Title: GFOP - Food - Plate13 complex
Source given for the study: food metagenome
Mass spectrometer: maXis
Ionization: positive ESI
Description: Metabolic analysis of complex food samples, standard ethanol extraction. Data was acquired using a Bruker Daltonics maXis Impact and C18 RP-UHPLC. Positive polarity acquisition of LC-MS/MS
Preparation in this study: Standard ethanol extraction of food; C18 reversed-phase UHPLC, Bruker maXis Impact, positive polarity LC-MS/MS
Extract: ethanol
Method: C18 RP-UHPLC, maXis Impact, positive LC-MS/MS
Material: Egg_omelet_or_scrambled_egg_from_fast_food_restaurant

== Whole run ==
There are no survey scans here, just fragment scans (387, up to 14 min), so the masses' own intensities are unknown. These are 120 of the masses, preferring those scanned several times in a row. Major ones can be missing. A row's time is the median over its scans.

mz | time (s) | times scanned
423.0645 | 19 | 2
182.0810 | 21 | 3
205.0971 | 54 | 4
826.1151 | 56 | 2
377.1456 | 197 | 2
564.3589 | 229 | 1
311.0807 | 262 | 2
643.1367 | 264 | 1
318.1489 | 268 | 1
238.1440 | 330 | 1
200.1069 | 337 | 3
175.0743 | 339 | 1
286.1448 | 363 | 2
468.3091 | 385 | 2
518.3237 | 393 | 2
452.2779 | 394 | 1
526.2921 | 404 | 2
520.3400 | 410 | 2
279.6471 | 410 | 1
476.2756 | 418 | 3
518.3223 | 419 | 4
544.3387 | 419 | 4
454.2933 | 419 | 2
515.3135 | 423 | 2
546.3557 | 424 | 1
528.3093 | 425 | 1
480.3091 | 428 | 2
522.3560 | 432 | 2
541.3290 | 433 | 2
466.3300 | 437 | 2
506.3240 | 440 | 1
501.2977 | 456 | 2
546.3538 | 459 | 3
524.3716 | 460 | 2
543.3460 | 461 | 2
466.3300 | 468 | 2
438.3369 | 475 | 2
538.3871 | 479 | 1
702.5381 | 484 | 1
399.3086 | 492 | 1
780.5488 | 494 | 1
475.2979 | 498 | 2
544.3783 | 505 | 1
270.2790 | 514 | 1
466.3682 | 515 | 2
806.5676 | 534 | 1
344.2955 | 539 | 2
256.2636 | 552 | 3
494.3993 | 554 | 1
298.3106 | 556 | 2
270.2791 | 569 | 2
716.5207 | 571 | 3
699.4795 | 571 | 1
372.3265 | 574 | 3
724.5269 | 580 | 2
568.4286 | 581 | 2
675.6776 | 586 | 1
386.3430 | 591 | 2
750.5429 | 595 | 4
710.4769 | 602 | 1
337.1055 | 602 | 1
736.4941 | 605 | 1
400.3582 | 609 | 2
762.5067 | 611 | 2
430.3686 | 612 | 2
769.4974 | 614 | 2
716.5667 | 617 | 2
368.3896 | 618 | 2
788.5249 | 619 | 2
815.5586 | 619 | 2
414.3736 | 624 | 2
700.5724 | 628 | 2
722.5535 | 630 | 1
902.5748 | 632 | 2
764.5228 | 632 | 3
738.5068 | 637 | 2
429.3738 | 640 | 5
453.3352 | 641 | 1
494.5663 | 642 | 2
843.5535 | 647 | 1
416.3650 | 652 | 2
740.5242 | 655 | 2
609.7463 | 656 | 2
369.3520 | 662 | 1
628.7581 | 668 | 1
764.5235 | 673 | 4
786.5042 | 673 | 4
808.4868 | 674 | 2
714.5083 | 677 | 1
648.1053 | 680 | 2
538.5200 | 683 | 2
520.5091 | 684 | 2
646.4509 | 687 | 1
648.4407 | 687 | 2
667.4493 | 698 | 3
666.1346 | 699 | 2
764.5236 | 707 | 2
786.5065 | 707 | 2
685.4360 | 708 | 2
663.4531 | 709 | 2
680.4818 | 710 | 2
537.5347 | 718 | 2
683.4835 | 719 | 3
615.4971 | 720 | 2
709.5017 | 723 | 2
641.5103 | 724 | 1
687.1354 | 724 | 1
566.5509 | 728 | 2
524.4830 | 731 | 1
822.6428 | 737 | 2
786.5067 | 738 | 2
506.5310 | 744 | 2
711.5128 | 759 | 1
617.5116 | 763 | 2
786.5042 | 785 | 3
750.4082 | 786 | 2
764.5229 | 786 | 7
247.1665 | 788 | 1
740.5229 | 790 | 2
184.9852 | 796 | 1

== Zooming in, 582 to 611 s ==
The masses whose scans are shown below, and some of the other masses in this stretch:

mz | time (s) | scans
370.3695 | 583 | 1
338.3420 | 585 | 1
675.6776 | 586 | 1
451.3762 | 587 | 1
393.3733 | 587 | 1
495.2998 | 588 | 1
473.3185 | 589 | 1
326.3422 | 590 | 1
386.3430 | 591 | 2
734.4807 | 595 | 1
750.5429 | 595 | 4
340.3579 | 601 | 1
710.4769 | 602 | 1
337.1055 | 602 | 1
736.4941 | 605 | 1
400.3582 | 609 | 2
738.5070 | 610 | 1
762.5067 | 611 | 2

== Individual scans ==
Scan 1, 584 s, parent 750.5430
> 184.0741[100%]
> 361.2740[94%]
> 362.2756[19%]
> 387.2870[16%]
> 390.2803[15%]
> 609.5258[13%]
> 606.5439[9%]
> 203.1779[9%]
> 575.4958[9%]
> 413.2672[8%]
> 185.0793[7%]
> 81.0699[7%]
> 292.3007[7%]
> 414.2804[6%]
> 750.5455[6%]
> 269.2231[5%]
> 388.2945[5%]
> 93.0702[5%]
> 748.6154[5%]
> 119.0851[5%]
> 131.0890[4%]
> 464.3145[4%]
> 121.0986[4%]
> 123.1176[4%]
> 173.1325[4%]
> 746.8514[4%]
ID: Ion formula C43H77NO7P+; adduct and structure open.

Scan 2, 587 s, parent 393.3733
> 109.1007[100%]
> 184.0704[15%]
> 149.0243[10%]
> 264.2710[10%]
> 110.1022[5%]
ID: Ion formula C26H49O2+; adduct and structure open.
Annotated peaks:
109.1007 = C8H13+

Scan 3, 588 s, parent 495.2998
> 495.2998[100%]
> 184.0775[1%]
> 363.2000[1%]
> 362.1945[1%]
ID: Ion formula C29H45NaO3P+; adduct and structure open. Another ion of the same compound would help confirm this.

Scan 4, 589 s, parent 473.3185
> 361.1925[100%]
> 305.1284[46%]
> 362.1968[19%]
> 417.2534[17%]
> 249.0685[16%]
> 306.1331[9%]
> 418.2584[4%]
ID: Ion C29H46O3P+, likely [M+H]+ of C29H45O3P; structure open. Class: Benzene and substituted derivatives.
Annotated peaks:
417.2534 = C25H38O3P+ (C4H8 lost)
361.1925 = C21H30O3P+ (C8H16 lost)
305.1284 = C17H22O3P+ (C12H24 lost)
Possible structures for C29H45O3P [M+H]+ (probability):
CC(C)(C)c1ccc(OP(C)(=O)Oc2ccc(C(C)(C)C)cc2C(C)(C)C)c(C(C)(C)C)c1, p=0.25
bis(2,4-ditert-butylphenyl) methyl phosphite, COP(Oc1ccc(C(C)(C)C)cc1C(C)(C)C)Oc1ccc(C(C)(C)C)cc1C(C)(C)C, p=0.14
Cc1cc(C(C)(C)C)c(OP(O)Oc2ccc(C(C)(C)C)cc2C(C)(C)C)c(C(C)(C)C)c1, p=0.11
other, p=0.50

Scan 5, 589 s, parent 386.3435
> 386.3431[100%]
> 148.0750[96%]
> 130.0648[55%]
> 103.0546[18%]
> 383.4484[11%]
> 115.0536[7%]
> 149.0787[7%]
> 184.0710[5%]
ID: Tentative formulas, best first: C26H44NO+, score 0.55. The first would be C26H43NO as [M+H]+. Under C26H44NO+: fragments: 148.0750 C9H10NO+, 130.0648 C9H8N+, 115.0536 C9H7+, 103.0546 C8H7+. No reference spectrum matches.

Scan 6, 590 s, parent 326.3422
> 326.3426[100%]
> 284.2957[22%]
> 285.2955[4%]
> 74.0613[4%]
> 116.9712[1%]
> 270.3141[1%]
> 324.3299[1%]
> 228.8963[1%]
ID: Tentative composition C21H44NO+. This scan alone may not settle the call.

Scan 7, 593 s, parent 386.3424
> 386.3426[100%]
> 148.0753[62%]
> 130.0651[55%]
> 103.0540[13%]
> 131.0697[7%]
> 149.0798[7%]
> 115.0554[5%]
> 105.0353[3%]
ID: Tentative formulas, best first: C26H44NO+, score 0.86. The first would be C26H43NO as [M+H]+. Under C26H44NO+: fragment formulas: 148.0753 C9H10NO+, 130.0651 C9H8N+, 103.0540 C8H7+. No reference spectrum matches.

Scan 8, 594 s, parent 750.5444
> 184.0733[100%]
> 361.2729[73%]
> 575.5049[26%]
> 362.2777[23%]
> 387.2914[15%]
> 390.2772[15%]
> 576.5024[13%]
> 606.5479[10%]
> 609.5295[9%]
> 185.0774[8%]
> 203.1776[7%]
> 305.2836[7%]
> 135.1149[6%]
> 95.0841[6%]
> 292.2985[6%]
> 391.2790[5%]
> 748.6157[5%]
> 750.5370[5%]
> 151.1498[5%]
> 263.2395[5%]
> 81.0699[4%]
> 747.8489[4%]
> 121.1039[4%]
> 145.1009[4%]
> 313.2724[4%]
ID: Ion formula C43H77NO7P+; adduct and structure open. Class: Glycerophospholipids.
Annotated peaks:
750.5370 = C43H77NO7P+ (precursor)
387.2914 = C28H37N+•
361.2729 = C23H37O3+
313.2724 = C19H37O3+
305.2836 = C21H37O+
292.2985 = C20H38N+
184.0733 = C5H15NO4P+
145.1009 = C11H13+
81.0699 = C6H9+

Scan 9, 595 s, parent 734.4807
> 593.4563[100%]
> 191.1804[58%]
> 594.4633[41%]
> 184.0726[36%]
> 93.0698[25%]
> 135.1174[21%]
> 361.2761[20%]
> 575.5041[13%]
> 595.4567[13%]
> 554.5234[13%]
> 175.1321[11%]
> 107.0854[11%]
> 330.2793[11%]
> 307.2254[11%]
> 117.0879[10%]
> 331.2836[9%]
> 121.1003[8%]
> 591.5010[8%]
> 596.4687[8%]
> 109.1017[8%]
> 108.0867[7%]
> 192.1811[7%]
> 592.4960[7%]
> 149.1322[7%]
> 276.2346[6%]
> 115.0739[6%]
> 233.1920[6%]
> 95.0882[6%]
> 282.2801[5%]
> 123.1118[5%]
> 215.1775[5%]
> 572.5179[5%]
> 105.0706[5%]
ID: Ion formula C41H69NO8P+; adduct and structure open. Class: Glycerophospholipids.
Annotated peaks:
594.4633 = C35H65NO4P+ (C6H4O4 lost)
593.4563 = C39H61O4+ (C2H8NO4P lost)
575.5041 = C37H67O4+ (C4H2NO4P lost)
361.2761 = C26H35N+•
331.2836 = C19H39O4+
330.2793 = C22H36NO+
307.2254 = C19H31O3+
184.0726 = C5H15NO4P+
175.1321 = C9H19O3+
149.1322 = C11H17+
135.1174 = C10H15+
121.1003 = C9H13+
109.1017 = C8H13+
107.0854 = C8H11+
105.0706 = C8H9+
93.0698 = C7H9+

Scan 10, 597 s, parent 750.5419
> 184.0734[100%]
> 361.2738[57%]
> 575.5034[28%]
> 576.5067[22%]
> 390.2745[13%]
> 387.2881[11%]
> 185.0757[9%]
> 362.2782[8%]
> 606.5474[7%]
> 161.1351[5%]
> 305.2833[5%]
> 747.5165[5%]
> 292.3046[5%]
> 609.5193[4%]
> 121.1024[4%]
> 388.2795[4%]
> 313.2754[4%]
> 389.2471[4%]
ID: Ion formula C43H77NO7P+; adduct and structure open. Class: Glycerophospholipids.
Annotated peaks:
575.5034 = C37H67O4+ (C6H10NO3P lost)
390.2745 = C20H41NO4P+
389.2471 = C27H33O2+
387.2881 = C25H39O3+
361.2738 = C23H37O3+
305.2833 = C21H37O+
184.0734 = C5H15NO4P+

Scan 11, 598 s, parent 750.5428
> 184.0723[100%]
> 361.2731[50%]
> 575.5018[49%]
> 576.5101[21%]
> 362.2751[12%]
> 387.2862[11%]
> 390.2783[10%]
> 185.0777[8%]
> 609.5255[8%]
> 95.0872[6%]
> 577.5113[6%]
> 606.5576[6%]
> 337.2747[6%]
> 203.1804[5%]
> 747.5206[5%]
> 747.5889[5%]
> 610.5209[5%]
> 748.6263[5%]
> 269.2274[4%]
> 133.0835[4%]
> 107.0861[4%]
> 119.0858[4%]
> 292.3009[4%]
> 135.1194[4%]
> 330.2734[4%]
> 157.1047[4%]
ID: Ion formula C43H77NO7P+; adduct and structure open. Class: Glycerophospholipids.
Annotated peaks:
610.5209 = C40H68NO3+ (C3H9O4P lost)
609.5255 = C41H69O3+ (C2H8NO4P lost)
576.5101 = C33H71NO4P+ (C10H6O3 lost)
575.5018 = C37H67O4+ (C6H10NO3P lost)
390.2783 = C27H36NO+
361.2731 = C23H37O3+
184.0723 = C5H15NO4P+
119.0858 = C9H11+
107.0861 = C8H11+

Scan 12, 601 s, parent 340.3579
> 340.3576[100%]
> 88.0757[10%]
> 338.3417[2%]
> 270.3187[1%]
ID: Ion C22H46NO+, likely [M+H]+ of C22H45NO; structure open.
Annotated peaks:
340.3576 = C22H46NO+ (precursor)
88.0757 = C4H10NO+
Possible structures for C22H45NO [M+H]+ (probability):
N-octadecylbutanamide, CCCCCCCCCCCCCCCCCCNC(=O)CCC, p=0.11
4-octadecylmorpholine, CCCCCCCCCCCCCCCCCCN1CCOCC1, p=0.06
2-methyl-N-octadecylpropanamide, CCCCCCCCCCCCCCCCCCNC(=O)C(C)C, p=0.03
other, p=0.80

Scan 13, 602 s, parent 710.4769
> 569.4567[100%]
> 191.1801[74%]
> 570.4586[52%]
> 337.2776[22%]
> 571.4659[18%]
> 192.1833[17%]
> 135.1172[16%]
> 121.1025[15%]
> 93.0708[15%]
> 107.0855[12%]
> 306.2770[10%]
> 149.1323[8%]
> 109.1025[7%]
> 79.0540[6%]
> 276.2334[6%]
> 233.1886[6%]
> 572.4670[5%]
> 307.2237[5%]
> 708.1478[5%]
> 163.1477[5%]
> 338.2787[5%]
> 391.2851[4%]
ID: Level 3: PE 34:5 | C39H68NO8P | [M+H]+.
Annotated peaks:
569.4567 = C37H61O4+ (C2H8NO4P lost)
391.2851 = C24H39O4+
233.1886 = C16H25O+
191.1801 = C14H23+
163.1477 = C12H19+
149.1323 = C11H17+
135.1172 = C10H15+
107.0855 = C8H11+
79.0540 = C6H7+

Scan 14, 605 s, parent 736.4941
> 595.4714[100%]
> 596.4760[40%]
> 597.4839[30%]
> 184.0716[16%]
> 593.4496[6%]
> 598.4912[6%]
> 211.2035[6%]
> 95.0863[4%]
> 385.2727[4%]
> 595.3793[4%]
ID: Ion formula C41H71NO8P+; adduct and structure open. Class: Glycerophospholipids.
Annotated peaks:
595.4714 = C39H63O4+ (C2H8NO4P lost)
385.2727 = C25H37O3+
95.0863 = C7H11+

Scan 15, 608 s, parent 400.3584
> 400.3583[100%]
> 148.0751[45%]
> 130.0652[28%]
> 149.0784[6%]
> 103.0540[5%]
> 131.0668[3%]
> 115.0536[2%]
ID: Tentative composition C27H46NO+. This scan alone may not settle the call.
Annotated peaks:
400.3583 = C27H46NO+ (precursor)
148.0751 = C9H10NO+
130.0652 = C9H8N+
115.0536 = C9H7+
103.0540 = C8H7+
Possible structures for C27H45NO [M+H]+ (probability):
3-octadecylimino-1,2-dihydroinden-4-ol, CCCCCCCCCCCCCCCCCCN=C1CCc2cccc(O)c21, p=0.16
other, p=0.84

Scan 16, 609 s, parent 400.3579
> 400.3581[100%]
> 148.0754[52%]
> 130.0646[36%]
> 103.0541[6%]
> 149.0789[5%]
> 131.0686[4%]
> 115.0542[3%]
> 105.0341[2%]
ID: Tentative composition C27H46NO+. This scan alone may not settle the call.
Annotated peaks:
400.3581 = C27H46NO+ (precursor)
148.0754 = C9H10NO+
130.0646 = C9H8N+
115.0542 = C9H7+
105.0341 = C7H5O+
103.0541 = C8H7+
Possible structures for C27H45NO [M+H]+ (probability):
3-octadecylimino-1,2-dihydroinden-4-ol, CCCCCCCCCCCCCCCCCCN=C1CCc2cccc(O)c21, p=0.18
other, p=0.82

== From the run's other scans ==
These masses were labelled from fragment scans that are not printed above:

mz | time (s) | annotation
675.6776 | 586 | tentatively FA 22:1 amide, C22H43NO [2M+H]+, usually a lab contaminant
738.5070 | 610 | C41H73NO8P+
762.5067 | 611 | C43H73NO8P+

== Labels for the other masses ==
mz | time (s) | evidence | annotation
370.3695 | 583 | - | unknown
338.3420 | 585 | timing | probably [M+H]+ of the molecule that gives 675.6776 (tentatively FA 22:1 amide), usually a lab contaminant
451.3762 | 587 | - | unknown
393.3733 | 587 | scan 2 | C26H49O2+
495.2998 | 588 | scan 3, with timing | probably [M+Na]+ of the molecule that gives 473.3185 (C29H45O3P)
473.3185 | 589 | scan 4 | probably C29H45O3P [M+H]+
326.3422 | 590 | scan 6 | tentatively C21H44NO+
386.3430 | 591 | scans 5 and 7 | unknown
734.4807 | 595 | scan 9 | C41H69NO8P+
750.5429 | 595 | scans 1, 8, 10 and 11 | probably C43H77NO7P+
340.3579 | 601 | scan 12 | probably C22H45NO [M+H]+
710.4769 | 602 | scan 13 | PE 34:5, C39H68NO8P [M+H]+
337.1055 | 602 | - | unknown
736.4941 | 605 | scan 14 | C41H71NO8P+
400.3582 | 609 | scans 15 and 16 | tentatively C27H46NO+

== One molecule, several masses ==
- At 586 s, 2 masses probably come from one molecule, tentatively FA 22:1 amide (C22H43NO), usually a lab contaminant: 675.6776 [2M+H]+ and 338.3420 [M+H]+.
- At 589 s, 2 masses probably come from one molecule, C29H45O3P: 473.3185 [M+H]+ and 495.2998 [M+Na]+.